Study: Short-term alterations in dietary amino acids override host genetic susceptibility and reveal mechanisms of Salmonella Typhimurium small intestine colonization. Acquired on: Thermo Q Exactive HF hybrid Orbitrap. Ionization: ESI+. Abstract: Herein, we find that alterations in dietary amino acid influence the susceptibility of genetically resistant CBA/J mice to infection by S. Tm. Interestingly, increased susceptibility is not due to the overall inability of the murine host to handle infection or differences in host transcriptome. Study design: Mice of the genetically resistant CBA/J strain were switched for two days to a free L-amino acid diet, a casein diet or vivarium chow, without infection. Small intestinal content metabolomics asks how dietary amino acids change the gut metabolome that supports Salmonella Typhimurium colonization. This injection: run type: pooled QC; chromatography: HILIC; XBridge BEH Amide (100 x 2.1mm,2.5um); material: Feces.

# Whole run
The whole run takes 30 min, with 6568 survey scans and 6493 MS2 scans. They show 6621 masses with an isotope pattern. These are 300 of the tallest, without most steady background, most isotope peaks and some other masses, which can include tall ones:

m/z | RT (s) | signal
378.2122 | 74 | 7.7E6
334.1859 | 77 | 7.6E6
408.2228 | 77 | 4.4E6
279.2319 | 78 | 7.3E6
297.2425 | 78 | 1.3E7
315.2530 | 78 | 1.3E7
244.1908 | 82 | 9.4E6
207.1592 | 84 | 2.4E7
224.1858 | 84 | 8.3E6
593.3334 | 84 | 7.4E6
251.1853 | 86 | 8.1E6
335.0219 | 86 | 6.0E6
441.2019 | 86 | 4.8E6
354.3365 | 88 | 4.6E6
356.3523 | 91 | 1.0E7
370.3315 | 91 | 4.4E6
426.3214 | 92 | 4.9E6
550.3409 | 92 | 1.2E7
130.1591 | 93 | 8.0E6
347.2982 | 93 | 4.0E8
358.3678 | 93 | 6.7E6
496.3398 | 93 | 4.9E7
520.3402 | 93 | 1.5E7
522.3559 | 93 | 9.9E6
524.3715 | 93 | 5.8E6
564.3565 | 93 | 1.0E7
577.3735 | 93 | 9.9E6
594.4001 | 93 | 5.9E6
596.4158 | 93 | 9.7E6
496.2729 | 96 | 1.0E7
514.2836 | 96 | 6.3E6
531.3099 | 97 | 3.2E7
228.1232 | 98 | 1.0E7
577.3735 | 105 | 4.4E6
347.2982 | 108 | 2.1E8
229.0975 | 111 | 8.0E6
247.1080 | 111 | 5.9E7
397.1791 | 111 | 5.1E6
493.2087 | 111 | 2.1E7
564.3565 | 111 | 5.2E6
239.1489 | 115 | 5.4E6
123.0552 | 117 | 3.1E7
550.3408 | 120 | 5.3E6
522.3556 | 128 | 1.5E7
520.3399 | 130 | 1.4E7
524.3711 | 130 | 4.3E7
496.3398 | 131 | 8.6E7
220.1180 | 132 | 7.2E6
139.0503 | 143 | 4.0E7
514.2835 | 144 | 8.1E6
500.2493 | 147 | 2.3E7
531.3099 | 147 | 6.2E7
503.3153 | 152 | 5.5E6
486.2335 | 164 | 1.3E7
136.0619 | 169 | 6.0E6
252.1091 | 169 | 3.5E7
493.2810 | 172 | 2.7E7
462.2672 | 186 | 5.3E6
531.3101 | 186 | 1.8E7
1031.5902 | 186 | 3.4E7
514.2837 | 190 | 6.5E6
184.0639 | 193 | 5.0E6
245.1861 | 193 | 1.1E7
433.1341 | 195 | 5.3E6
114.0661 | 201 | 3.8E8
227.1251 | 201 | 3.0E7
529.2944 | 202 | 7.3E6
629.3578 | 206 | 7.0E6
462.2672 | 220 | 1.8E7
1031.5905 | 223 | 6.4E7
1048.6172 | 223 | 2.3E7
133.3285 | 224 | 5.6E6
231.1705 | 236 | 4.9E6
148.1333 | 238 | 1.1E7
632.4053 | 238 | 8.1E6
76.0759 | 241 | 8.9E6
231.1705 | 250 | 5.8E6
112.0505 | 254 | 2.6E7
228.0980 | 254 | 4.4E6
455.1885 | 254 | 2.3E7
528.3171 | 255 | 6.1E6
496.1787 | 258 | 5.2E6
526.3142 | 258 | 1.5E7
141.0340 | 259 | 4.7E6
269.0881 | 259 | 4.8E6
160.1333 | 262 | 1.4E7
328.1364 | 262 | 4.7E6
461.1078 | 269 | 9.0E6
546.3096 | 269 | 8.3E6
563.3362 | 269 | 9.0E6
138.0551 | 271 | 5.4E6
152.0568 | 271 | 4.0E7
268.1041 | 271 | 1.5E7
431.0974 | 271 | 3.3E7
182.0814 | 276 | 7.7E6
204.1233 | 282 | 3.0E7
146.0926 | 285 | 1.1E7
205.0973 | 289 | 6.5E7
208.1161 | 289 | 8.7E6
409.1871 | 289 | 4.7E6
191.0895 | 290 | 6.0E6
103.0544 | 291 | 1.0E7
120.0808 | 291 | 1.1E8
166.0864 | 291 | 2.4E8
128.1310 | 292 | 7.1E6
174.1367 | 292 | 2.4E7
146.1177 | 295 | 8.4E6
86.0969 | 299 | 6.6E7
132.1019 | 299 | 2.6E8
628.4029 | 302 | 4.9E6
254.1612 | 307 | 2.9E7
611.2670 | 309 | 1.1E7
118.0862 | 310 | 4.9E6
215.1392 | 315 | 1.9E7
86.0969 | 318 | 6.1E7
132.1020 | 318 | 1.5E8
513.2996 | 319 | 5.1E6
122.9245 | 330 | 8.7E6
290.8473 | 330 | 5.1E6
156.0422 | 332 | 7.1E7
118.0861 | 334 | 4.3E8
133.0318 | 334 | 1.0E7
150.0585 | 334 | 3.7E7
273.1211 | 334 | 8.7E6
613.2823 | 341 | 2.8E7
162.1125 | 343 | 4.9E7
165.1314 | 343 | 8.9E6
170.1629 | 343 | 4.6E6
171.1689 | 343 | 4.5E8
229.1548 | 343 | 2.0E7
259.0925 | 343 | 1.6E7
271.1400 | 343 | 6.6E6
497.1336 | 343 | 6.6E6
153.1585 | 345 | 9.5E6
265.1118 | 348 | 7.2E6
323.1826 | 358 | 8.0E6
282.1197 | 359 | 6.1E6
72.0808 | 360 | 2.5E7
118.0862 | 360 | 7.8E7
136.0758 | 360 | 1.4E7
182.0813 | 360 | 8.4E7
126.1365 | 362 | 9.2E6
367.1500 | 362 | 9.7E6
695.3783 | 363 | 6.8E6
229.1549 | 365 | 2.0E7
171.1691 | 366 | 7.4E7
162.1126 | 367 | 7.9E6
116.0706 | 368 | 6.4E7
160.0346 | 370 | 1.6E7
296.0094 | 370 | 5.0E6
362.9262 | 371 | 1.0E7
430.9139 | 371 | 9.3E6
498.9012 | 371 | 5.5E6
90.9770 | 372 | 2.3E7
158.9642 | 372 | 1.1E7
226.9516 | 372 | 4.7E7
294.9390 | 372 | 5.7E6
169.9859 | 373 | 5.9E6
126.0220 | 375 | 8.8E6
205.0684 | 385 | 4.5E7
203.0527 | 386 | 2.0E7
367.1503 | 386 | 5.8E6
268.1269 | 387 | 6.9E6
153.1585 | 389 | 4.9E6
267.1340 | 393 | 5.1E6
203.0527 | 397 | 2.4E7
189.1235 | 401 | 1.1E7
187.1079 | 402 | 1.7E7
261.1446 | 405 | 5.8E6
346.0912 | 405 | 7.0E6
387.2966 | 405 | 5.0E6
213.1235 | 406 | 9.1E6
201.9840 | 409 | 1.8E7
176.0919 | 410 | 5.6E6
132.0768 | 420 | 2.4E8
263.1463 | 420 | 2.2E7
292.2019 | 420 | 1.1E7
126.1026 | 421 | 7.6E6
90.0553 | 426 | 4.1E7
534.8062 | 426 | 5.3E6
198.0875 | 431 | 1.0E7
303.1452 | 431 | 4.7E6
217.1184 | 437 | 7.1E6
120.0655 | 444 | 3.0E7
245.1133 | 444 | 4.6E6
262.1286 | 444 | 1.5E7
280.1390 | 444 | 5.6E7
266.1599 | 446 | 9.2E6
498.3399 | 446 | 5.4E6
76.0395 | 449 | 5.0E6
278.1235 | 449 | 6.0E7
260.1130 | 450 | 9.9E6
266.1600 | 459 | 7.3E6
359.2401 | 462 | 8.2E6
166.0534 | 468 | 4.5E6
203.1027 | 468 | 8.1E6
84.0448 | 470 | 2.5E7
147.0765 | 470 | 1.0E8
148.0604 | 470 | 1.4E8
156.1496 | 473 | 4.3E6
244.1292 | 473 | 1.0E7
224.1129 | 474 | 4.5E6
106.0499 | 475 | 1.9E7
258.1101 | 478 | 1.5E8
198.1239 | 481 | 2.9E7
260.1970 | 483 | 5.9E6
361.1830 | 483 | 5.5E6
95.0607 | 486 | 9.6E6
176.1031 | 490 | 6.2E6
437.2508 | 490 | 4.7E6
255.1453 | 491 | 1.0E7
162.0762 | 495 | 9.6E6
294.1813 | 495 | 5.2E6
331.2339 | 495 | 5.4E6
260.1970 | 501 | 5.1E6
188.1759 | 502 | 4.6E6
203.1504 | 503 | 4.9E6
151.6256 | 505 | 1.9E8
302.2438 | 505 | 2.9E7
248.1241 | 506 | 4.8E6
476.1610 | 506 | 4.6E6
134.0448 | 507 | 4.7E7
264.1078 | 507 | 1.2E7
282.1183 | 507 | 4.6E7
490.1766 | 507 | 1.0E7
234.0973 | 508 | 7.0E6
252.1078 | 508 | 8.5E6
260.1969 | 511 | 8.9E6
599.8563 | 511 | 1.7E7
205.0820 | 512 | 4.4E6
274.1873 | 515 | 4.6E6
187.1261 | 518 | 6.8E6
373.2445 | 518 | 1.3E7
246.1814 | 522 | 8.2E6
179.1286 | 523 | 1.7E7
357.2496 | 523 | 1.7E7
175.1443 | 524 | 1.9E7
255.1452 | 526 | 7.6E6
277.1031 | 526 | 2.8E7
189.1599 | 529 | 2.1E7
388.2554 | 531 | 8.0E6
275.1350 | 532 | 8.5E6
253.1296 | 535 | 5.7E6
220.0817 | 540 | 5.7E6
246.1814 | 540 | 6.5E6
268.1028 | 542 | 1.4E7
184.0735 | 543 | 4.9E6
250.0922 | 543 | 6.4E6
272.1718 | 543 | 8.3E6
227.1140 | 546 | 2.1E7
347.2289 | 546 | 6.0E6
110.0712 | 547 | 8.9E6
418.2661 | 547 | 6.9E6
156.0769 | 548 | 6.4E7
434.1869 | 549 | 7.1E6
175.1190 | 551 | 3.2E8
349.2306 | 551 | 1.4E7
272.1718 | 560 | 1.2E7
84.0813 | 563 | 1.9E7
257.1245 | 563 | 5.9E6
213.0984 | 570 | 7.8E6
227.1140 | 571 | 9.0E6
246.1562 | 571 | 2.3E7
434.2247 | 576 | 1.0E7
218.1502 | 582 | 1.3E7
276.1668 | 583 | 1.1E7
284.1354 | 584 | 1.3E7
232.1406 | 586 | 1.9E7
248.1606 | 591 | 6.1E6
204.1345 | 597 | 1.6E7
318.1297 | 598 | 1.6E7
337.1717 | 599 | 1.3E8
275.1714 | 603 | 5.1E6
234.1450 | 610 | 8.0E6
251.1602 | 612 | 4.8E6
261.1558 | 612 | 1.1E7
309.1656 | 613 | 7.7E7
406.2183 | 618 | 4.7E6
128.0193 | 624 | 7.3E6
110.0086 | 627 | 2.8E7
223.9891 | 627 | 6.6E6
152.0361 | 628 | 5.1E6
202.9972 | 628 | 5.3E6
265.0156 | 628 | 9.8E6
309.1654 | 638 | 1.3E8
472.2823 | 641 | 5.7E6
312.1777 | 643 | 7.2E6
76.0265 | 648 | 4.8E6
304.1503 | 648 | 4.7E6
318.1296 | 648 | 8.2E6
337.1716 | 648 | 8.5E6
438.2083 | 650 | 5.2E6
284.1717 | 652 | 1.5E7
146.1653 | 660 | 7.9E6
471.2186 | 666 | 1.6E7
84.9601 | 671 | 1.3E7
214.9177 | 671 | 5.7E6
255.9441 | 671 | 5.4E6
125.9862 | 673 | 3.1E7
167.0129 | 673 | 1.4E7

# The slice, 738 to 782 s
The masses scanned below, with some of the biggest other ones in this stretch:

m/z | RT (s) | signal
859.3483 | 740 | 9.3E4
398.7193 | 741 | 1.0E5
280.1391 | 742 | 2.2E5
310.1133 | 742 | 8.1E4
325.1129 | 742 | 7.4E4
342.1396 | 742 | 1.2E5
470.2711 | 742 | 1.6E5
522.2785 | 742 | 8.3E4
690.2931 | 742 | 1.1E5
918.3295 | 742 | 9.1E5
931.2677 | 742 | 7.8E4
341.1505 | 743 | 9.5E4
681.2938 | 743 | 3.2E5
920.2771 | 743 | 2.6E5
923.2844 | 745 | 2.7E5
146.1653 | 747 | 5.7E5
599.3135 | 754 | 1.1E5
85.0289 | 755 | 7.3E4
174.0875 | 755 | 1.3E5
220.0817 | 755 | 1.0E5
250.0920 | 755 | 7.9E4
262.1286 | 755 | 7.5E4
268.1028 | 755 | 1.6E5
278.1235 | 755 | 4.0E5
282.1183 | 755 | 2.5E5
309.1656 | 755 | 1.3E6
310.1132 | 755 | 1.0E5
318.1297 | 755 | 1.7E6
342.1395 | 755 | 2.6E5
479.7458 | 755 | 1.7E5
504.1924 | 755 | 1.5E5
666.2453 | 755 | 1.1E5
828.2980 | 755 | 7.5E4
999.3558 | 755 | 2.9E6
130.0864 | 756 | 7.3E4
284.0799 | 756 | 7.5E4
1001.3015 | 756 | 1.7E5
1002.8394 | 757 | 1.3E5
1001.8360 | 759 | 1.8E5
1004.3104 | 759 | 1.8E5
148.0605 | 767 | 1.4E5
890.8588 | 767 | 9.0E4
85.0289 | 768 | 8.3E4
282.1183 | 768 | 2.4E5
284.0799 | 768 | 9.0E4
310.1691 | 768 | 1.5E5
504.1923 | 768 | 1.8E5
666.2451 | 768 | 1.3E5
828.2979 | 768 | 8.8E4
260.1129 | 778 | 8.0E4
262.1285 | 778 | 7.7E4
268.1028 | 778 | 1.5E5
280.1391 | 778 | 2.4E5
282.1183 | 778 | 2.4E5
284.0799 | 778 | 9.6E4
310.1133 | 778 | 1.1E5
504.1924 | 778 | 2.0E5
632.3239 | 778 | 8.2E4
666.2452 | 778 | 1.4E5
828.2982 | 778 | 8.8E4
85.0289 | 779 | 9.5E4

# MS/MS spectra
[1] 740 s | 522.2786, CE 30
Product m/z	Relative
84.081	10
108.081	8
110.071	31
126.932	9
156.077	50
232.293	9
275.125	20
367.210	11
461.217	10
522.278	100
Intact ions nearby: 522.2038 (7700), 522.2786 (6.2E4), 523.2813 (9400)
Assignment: Small ions: 156.077 C6H10N3O2+, 110.071 C5H8N3+, 108.081 C7H10N+, 84.081 C5H10N+. Possible markers: 110.071 (histidine immonium), 84.081 (lysine or pipecolate immonium). Candidate ion formulas, none certain: C24H41N3NaO8+, score 0.34. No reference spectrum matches.

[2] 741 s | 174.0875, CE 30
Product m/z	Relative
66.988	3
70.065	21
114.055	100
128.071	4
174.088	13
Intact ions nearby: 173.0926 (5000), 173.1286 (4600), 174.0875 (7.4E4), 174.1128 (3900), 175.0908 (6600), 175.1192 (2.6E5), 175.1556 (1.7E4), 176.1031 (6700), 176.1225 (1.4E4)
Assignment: Peaks explained: 114.055 C5H8NO2+, 70.065 C4H8N+. Composition C6H12N3O3+; not identified further.
Ranked candidates for C6H11N3O3 [M+H]+: 2-oxoarginine, N=C(N)NCCCC(=O)C(=O)O (0.41); not listed (0.59)

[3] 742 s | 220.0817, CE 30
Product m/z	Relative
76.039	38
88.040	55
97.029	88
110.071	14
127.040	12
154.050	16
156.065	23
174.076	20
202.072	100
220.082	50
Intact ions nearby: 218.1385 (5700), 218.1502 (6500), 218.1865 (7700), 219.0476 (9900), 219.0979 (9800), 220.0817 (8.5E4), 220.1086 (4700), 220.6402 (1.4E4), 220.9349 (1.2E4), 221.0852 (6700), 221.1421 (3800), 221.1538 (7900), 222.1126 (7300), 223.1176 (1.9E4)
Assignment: Assigned ions: 202.072 C8H12NO5+, 97.029 C5H5O2+, 88.040 C3H6NO2+, 76.039 C2H6NO2+. Composition C8H14NO6+; not identified further. Likely class: Carboxylic acids and derivatives.

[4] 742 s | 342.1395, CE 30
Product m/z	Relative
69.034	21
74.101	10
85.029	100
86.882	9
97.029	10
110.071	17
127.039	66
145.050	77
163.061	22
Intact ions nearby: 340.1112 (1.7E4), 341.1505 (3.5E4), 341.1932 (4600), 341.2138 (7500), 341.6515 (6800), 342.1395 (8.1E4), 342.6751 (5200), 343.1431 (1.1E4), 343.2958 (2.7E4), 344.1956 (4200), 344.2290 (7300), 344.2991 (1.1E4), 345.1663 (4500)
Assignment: Peaks explained: 145.050 C6H9O4+, 85.029 C4H5O2+. Likely formula C12H20O10 ([M+NH4]+, ion C12H24NO10+).
Ranked candidates for C12H20O10 [M+NH4]+: bis-fructose 2',1:2,1'-dianhydride, OCC1OC2(COC3(CO2)OC(CO)C(O)C3O)C(O)C1O (0.11); OCC1OC(O)C(O)C(O)C1OC1OC2COC(C2O)C1O (0.10); OCC1OC2OCC3(OCC(O)C(O)C3O)OC2C(O)C1O (0.10); OCC1OC2OC3C(OC(CO)C(O)C3O)OC2C(O)C1O (0.10); OCC1OC2OCC3(OC(CO)C(O)C3O)OC2C(O)C1O (0.09); not listed (0.50)

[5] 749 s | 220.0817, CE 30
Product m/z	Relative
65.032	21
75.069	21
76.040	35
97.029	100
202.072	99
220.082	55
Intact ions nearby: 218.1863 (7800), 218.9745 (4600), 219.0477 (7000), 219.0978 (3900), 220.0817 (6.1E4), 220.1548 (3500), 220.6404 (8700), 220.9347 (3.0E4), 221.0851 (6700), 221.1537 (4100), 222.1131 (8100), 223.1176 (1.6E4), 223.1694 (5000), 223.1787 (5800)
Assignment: Composition C8H14NO6+; not identified further.
Ranked candidates for C8H15NO7 [M+H-H2O]+: N-acetyl-glucosaminic acid, CC(=O)NC(C(=O)O)C(O)C(O)C(O)CO (0.26); 2-[3,4,5-trihydroxy-6-(hydroxymethyl)oxan-2-yl]oxyacetamide, NC(=O)COC1OC(CO)C(O)C(O)C1O (0.04); not listed (0.70)

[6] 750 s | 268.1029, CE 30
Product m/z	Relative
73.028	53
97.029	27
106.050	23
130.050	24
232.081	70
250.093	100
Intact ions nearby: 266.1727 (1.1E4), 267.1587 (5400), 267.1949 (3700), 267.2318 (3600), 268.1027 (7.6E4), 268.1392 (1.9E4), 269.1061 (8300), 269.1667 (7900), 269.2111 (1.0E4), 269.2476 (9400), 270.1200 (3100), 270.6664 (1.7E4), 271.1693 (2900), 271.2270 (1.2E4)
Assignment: Assigned ions: 250.093 C9H16NO7+, 97.029 C5H5O2+, 73.028 C3H5O2+. Likely formula C9H17NO8 ([M+H]+, ion C9H18NO8+).

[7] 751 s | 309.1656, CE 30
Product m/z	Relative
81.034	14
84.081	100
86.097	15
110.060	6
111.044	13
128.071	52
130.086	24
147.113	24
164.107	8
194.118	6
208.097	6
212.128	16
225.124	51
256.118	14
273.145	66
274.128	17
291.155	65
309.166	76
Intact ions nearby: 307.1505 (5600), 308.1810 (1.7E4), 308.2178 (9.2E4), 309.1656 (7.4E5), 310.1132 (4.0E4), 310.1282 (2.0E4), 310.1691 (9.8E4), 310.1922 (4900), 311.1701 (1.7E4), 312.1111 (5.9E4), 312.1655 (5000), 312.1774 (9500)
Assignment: Losses: H4O2 (two waters) to 273.145. [M+H]+ of C12H24N2O7. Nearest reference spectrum fructosyl-lysine, NC(CCCCNCC(=O)C(O)C(O)C(O)CO)C(=O)O; the fit is partial, so an isomer is as likely.

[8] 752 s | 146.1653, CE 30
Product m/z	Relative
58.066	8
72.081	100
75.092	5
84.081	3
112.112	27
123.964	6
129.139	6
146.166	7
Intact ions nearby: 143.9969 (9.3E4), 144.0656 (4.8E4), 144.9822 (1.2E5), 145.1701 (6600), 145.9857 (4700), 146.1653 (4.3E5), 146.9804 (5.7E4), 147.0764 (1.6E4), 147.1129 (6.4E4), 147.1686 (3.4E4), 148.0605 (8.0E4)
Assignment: Fragment formulas: 72.081 C4H10N+, 58.066 C3H8N+. Neutral formula C7H19N3 ([M+H]+); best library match spermidine, SMILES NCCCCNCCCN. Stereochemistry is not determined. Compound class: Organic nitrogen compounds > Organonitrogen compounds.

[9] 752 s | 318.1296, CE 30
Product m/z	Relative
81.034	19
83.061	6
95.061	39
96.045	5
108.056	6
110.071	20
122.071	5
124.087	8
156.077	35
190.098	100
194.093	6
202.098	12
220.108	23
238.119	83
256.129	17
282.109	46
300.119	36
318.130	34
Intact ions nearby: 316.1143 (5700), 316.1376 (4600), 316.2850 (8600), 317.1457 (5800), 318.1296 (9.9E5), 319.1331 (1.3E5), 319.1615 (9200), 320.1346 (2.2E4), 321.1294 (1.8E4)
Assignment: Assigned ions: 282.109 C12H16N3O5+, 238.119 C11H16N3O3+, 190.098 C10H12N3O+, 95.061 C5H7N2+. Likely formula C12H19N3O7 ([M+H]+, ion C12H20N3O7+). Likely class: Carboxylic acids and derivatives.
Ranked candidates for C12H19N3O7 [M+H]+: <small>D</small>-Fructose-<small>L</small>-histidine, O=C(O)C(Cc1cnc[nH]1)NCC(=O)C(O)C(O)C(O)CO (0.20); N-(1-Deoxy-1-fructosyl)histidine, O=C(O)C(Cc1c[nH]cn1)NCC1(O)OC(CO)C(O)C1O (0.12); O=C(O)C(Cc1cnc[nH]1)NCC1(O)OCC(O)C(O)C1O (0.05); not listed (0.63)

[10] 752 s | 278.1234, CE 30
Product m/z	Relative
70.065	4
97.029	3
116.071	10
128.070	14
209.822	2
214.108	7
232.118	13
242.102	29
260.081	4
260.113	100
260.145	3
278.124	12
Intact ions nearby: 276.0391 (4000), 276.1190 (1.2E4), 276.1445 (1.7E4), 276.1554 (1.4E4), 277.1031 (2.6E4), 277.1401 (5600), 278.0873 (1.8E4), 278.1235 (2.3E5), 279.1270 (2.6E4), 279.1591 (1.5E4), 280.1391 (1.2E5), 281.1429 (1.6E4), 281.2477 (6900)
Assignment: Fragments: 260.113 C11H18NO6+, 242.102 C11H16NO5+, 232.118 C10H18NO5+, 128.070 C6H10NO2+. Likely formula C11H19NO7 ([M+H]+, ion C11H20NO7+). Likely class: Carboxylic acids and derivatives.
Ranked candidates for C11H19NO7 [M+H]+: N-(1-Deoxy-1-fructosyl)proline, O=C(O)C1CCCN1CC1(O)OC(CO)C(O)C1O (0.19); O=C(O)C1CCCN1CC1(O)OCC(O)C(O)C1O (0.16); O=C(OCC1OC(O)C(O)C(O)C1O)C1CCCN1 (0.04); O=CC(O)C(O)C(O)C(O)CN1CCCC1C(=O)O (in silico) (0.04); not listed (0.57)

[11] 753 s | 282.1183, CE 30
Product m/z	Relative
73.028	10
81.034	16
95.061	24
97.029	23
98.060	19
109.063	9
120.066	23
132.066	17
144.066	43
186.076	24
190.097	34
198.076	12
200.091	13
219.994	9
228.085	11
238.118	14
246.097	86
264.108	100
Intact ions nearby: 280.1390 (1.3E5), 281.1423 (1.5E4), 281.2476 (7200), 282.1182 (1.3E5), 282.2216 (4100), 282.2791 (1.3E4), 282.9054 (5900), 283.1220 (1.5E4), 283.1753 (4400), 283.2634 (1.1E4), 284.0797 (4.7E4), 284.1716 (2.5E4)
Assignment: Fragments: 264.108 C10H18NO7+, 246.097 C10H16NO6+. Likely formula C10H19NO8 ([M+H]+, ion C10H20NO8+).
Ranked candidates for C10H19NO8 [M+H]+: CC(O)C(NCC1(O)OCC(O)C(O)C1O)C(=O)O (0.13); CC(O)C(NC(C=O)C(O)C(O)C(O)CO)C(=O)O (in silico) (0.09); CC(O)C(N)C(=O)OC(C=O)C(O)C(O)C(O)CO (0.07); CC(OCC1OC(O)C(O)C(O)C1O)C(N)C(=O)O (0.05); not listed (0.66)

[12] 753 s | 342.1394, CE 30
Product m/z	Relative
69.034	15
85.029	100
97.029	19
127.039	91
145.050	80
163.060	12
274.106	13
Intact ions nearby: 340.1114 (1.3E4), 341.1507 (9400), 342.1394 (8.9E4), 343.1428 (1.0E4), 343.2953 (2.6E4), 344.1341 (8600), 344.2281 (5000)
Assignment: Fragments: 127.039 C6H7O3+, 85.029 C4H5O2+. Likely formula C12H20O10 ([M+NH4]+, ion C12H24NO10+).
Ranked candidates for C12H20O10 [M+NH4]+: bis-fructose 2',1:2,1'-dianhydride, OCC1OC2(COC3(CO2)OC(CO)C(O)C3O)C(O)C1O (0.11); OCC1OC(O)C(O)C(O)C1OC1OC2COC(C2O)C1O (0.10); OCC1OC2OCC3(OCC(O)C(O)C3O)OC2C(O)C1O (0.10); OCC1OC2OC3C(OC(CO)C(O)C3O)OC2C(O)C1O (0.10); OCC1OC2OCC3(OC(CO)C(O)C3O)OC2C(O)C1O (0.09); not listed (0.50)

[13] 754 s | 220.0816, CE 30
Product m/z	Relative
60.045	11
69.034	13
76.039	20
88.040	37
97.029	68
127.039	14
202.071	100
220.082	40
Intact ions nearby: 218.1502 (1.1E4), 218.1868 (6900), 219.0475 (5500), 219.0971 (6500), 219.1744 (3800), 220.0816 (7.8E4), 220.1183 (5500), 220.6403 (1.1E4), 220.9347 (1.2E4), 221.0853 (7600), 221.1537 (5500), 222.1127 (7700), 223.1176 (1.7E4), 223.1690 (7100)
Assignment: Composition C8H14NO6+; not identified further.

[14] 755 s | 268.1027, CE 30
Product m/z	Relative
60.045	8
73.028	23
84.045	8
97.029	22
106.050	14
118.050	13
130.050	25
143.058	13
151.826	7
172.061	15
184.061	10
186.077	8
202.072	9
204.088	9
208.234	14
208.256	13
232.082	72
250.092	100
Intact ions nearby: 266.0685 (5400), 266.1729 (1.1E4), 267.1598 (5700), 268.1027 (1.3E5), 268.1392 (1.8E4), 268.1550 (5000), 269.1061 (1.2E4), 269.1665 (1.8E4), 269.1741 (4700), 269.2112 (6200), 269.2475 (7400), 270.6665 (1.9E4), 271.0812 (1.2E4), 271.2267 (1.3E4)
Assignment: Fragments: 250.092 C9H16NO7+, 232.082 C9H14NO6+, 130.050 C5H8NO3+. Likely formula C9H17NO8 ([M+H]+, ion C9H18NO8+).

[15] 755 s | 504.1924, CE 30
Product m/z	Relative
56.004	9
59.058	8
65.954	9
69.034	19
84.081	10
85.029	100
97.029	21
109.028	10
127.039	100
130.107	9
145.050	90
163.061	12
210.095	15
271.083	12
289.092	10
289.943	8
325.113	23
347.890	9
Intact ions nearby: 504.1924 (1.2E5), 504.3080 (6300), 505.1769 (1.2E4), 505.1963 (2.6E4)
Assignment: Peaks explained: 325.113 C12H21O10+, 145.050 C6H9O4+, 127.039 C6H7O3+, 97.029 C5H5O2+, 85.029 C4H5O2+, 69.034 C4H5O+. Likely formula C18H30O15 ([M+NH4]+, ion C18H34NO15+). Likely class: Organooxygen compounds.

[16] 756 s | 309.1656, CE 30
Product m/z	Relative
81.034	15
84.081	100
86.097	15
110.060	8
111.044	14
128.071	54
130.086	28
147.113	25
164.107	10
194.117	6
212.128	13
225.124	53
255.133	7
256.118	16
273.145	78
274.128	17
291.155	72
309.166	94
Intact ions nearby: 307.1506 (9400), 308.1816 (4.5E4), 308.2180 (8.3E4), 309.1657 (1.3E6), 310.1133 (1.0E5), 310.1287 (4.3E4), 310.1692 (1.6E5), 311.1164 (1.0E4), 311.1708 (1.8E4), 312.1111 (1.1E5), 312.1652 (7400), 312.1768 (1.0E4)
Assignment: Fragment formulas: 291.155 C12H23N2O6+, 273.145 C12H21N2O5+, 84.081 C5H10N+. Formula C12H24N2O7, ion [M+H]+. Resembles fructosyl-lysine (OC(C(=O)CNCCCCC(N)C(=O)O)C(O)C(O)CO) but not peak for peak; possibly an isomer.

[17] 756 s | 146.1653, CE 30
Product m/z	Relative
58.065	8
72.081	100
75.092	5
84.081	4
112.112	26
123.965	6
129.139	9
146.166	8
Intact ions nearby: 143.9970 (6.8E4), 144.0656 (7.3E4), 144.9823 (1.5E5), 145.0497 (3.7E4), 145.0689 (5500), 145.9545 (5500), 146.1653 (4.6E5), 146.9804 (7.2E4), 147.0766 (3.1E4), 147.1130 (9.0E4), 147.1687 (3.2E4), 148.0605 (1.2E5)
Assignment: [M+H]+ of spermidine (C7H19N3); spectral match. NCCCCNCCCN Stereochemistry is not determined.

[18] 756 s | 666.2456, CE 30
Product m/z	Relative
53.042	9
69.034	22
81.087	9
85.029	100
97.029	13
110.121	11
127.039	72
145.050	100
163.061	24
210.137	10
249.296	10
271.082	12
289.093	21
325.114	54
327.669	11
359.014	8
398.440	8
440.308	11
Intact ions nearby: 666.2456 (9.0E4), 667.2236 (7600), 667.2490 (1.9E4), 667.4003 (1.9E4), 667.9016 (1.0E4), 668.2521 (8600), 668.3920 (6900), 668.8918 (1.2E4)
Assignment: Comes out with scan 12, and the two masses fit one molecule, C12H20O10, as [M+NH4]+ there and [2M+NH4]+ here. That would make the ion C24H44NO20+.

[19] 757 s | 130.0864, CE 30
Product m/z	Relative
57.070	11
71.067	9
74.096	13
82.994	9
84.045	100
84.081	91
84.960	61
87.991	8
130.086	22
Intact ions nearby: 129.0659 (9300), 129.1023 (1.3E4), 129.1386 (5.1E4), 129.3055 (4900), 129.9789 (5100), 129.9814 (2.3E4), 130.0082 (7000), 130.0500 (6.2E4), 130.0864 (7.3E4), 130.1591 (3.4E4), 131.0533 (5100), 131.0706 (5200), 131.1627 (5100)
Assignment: Assigned product ions: 84.081 C5H10N+, 84.045 C4H6NO+. Composition C6H12NO2+; not identified further. Possibly formed in the source.

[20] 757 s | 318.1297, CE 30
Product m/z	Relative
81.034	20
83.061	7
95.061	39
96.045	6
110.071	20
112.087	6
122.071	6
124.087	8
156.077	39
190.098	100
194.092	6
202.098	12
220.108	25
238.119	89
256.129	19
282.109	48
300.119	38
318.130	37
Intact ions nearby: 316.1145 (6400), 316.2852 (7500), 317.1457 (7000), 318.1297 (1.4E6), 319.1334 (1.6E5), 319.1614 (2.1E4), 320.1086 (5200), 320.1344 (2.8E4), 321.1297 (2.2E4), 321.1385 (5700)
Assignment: Fragments: 282.109 C12H16N3O5+, 238.119 C11H16N3O3+, 190.098 C10H12N3O+. Likely formula C12H19N3O7 ([M+H]+, ion C12H20N3O7+). Likely class: Carboxylic acids and derivatives.
Ranked candidates for C12H19N3O7 [M+H]+: <small>D</small>-Fructose-<small>L</small>-histidine, O=C(O)C(Cc1cnc[nH]1)NCC(=O)C(O)C(O)C(O)CO (0.20); N-(1-Deoxy-1-fructosyl)histidine, O=C(O)C(Cc1c[nH]cn1)NCC1(O)OC(CO)C(O)C1O (0.12); O=C(O)C(Cc1cnc[nH]1)NCC1(O)OCC(O)C(O)C1O (0.05); not listed (0.63)

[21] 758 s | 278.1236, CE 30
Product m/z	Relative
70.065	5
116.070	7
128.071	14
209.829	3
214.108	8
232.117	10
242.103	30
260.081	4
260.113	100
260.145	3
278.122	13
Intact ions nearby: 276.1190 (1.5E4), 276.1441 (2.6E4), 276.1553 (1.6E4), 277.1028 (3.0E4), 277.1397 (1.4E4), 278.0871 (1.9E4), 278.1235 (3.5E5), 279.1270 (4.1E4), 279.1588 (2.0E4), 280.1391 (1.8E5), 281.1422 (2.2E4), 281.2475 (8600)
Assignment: Assigned ions: 260.113 C11H18NO6+, 242.103 C11H16NO5+. Likely formula C11H19NO7 ([M+H]+, ion C11H20NO7+). Likely class: Carboxylic acids and derivatives.
Ranked candidates for C11H19NO7 [M+H]+: N-(1-Deoxy-1-fructosyl)proline, O=C(O)C1CCCN1CC1(O)OC(CO)C(O)C1O (0.19); O=C(O)C1CCCN1CC1(O)OCC(O)C(O)C1O (0.16); O=C(OCC1OC(O)C(O)C(O)C1O)C1CCCN1 (0.04); O=CC(O)C(O)C(O)C(O)CN1CCCC1C(=O)O (in silico) (0.04); not listed (0.57)

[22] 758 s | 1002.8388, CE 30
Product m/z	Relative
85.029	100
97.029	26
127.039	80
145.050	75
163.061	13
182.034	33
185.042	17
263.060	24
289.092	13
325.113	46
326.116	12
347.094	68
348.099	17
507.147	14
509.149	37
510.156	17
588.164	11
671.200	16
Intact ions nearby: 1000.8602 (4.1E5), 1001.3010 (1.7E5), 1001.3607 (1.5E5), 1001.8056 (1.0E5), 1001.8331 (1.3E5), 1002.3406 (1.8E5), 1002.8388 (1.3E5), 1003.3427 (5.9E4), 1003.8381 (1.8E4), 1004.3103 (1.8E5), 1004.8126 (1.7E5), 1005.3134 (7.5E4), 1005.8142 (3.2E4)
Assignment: Small ions: 163.061 C6H11O5+, 145.050 C6H9O4+, 127.039 C6H7O3+, 97.029 C5H5O2+, 85.029 C4H5O2+. No formula scored well. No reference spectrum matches. The spectrum may be mixed.

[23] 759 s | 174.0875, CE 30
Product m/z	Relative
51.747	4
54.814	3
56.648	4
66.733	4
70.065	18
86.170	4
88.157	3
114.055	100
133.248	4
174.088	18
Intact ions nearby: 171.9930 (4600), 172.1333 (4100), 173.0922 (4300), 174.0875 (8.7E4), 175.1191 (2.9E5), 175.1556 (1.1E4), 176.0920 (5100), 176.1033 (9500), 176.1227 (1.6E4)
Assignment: Fragment formulas: 114.055 C5H8NO2+, 70.065 C4H8N+. Composition C6H12N3O3+; not identified further.
Ranked candidates for C6H11N3O3 [M+H]+: 2-oxoarginine, N=C(N)NCCCC(=O)C(=O)O (0.41); not listed (0.59)

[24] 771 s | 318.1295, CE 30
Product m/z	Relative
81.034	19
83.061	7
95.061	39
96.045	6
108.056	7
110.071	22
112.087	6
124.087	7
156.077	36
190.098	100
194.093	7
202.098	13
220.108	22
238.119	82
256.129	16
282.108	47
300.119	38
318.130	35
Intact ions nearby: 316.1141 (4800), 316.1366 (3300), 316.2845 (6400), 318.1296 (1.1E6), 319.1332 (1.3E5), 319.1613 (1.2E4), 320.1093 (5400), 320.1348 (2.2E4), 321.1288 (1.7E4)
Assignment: Fragments: 300.119 C12H18N3O6+, 282.108 C12H16N3O5+, 238.119 C11H16N3O3+, 190.098 C10H12N3O+, 156.077 C6H10N3O2+, 95.061 C5H7N2+. Likely formula C12H19N3O7 ([M+H]+, ion C12H20N3O7+). Likely class: Carboxylic acids and derivatives.
Ranked candidates for C12H19N3O7 [M+H]+: <small>D</small>-Fructose-<small>L</small>-histidine, O=C(O)C(Cc1cnc[nH]1)NCC(=O)C(O)C(O)C(O)CO (0.20); N-(1-Deoxy-1-fructosyl)histidine, O=C(O)C(Cc1c[nH]cn1)NCC1(O)OC(CO)C(O)C1O (0.12); O=C(O)C(Cc1cnc[nH]1)NCC1(O)OCC(O)C(O)C1O (0.05); not listed (0.63)

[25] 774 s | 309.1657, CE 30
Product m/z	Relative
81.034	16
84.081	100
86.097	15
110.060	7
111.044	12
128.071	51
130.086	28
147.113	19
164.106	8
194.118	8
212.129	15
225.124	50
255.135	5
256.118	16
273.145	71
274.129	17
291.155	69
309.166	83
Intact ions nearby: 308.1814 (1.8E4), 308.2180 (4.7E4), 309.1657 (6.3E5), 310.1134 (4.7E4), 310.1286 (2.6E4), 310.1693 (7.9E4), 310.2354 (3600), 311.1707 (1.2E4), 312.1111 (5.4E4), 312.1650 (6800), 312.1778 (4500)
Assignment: Assigned ions: 291.155 C12H23N2O6+, 273.145 C12H21N2O5+, 225.124 C11H17N2O3+, 130.086 C6H12NO2+, 128.071 C6H10NO2+, 84.081 C5H10N+. Tentative: fructosyl-lysine (C12H24N2O7, [M+H]+), NC(CCCCNCC(=O)C(O)C(O)C(O)CO)C(=O)O, or a close isomer.

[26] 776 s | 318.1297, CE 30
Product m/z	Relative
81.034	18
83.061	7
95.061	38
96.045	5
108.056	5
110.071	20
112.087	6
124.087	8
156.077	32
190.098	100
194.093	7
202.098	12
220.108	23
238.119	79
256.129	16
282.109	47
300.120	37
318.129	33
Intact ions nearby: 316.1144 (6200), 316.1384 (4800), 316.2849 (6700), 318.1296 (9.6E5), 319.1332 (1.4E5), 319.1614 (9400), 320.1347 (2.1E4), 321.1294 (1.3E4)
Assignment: Peaks explained: 300.120 C12H18N3O6+, 282.109 C12H16N3O5+, 238.119 C11H16N3O3+, 190.098 C10H12N3O+, 156.077 C6H10N3O2+, 95.061 C5H7N2+. Likely formula C12H19N3O7 ([M+H]+, ion C12H20N3O7+). Likely class: Carboxylic acids and derivatives.
Ranked candidates for C12H19N3O7 [M+H]+: <small>D</small>-Fructose-<small>L</small>-histidine, O=C(O)C(Cc1cnc[nH]1)NCC(=O)C(O)C(O)C(O)CO (0.20); N-(1-Deoxy-1-fructosyl)histidine, O=C(O)C(Cc1c[nH]cn1)NCC1(O)OC(CO)C(O)C1O (0.12); O=C(O)C(Cc1cnc[nH]1)NCC1(O)OCC(O)C(O)C1O (0.05); not listed (0.63)

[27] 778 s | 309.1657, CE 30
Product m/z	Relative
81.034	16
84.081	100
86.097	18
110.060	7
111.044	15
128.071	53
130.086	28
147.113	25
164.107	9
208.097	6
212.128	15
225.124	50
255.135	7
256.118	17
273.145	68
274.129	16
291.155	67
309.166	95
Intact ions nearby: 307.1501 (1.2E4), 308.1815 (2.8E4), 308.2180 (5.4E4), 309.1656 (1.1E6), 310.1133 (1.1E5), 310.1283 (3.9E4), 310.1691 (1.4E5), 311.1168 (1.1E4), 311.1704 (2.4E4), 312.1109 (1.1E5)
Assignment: Losses: H2O (water) to 291.155, H4O2 (two waters) to 273.145. Tentative: fructosyl-lysine (C12H24N2O7, [M+H]+), NC(CCCCNCC(=O)C(O)C(O)C(O)CO)C(=O)O, or a close isomer.

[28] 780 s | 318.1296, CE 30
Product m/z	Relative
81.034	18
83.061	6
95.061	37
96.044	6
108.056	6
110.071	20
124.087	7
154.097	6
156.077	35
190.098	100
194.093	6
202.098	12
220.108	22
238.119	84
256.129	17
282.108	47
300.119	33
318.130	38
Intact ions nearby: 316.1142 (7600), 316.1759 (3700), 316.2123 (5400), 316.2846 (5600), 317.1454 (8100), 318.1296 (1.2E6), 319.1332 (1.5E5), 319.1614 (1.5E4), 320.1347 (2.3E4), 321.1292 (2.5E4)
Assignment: Fragments: 282.108 C12H16N3O5+, 238.119 C11H16N3O3+, 190.098 C10H12N3O+. Likely formula C12H19N3O7 ([M+H]+, ion C12H20N3O7+).
Ranked candidates for C12H19N3O7 [M+H]+: <small>D</small>-Fructose-<small>L</small>-histidine, O=C(O)C(Cc1cnc[nH]1)NCC(=O)C(O)C(O)C(O)CO (0.20); N-(1-Deoxy-1-fructosyl)histidine, O=C(O)C(Cc1c[nH]cn1)NCC1(O)OC(CO)C(O)C1O (0.12); O=C(O)C(Cc1cnc[nH]1)NCC1(O)OCC(O)C(O)C1O (0.05); not listed (0.63)

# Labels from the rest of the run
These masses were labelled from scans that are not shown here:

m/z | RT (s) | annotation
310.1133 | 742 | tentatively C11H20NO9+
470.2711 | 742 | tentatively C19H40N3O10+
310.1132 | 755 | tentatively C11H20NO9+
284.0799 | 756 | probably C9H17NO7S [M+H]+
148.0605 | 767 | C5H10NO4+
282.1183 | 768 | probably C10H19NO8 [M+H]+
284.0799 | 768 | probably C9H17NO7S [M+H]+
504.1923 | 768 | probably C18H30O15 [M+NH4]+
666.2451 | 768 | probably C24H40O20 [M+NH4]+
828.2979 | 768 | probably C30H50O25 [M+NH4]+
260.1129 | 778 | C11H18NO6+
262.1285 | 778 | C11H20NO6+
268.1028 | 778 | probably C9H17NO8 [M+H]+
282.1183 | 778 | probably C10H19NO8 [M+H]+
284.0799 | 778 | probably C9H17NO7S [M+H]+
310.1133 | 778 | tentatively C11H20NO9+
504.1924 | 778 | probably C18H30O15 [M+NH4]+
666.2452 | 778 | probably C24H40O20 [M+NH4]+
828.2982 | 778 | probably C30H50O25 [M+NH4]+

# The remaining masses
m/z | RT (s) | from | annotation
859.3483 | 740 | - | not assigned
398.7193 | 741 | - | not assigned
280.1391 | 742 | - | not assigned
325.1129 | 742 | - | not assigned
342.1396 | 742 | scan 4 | probably C12H20O10 [M+NH4]+
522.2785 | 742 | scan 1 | not assigned
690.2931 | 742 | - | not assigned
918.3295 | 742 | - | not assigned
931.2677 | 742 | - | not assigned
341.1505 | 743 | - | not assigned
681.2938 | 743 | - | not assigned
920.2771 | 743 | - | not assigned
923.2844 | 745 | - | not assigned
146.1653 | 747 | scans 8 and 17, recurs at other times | putatively spermidine, C7H19N3 [M+H]+ (perhaps background, or a peak's tail)
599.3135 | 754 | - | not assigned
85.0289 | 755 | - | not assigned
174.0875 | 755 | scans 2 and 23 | C6H12N3O3+
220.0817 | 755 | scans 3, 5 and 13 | C8H14NO6+
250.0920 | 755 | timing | probably [M+H-H2O]+ of the molecule that gives 268.1028 (C9H17NO8)
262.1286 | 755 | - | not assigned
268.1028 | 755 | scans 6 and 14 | probably C9H17NO8 [M+H]+
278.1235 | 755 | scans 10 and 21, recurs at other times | probably C11H19NO7 [M+H]+ (perhaps background, or a peak's tail)
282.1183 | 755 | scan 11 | probably C10H19NO8 [M+H]+
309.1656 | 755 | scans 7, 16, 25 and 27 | tentatively fructosyl-lysine or an isomer, C12H24N2O7 [M+H]+
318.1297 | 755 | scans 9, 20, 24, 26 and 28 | probably C12H19N3O7 [M+H]+
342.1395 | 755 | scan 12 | probably C12H20O10 [M+NH4]+
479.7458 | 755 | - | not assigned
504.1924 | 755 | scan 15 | probably C18H30O15 [M+NH4]+
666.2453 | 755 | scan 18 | C24H44NO20+
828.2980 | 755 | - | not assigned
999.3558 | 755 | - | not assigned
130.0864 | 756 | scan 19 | C6H12NO2+
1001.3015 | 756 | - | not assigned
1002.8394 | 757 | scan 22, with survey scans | probably an isotope peak of 1001.8360
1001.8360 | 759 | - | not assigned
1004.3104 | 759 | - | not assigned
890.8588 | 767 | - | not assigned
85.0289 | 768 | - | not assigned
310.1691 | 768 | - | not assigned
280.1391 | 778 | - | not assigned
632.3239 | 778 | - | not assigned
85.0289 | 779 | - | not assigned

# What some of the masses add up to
- At 755 s, 2 masses probably come from one molecule, C9H17NO8: 268.1028 [M+H]+ and 250.0920 [M+H-H2O]+.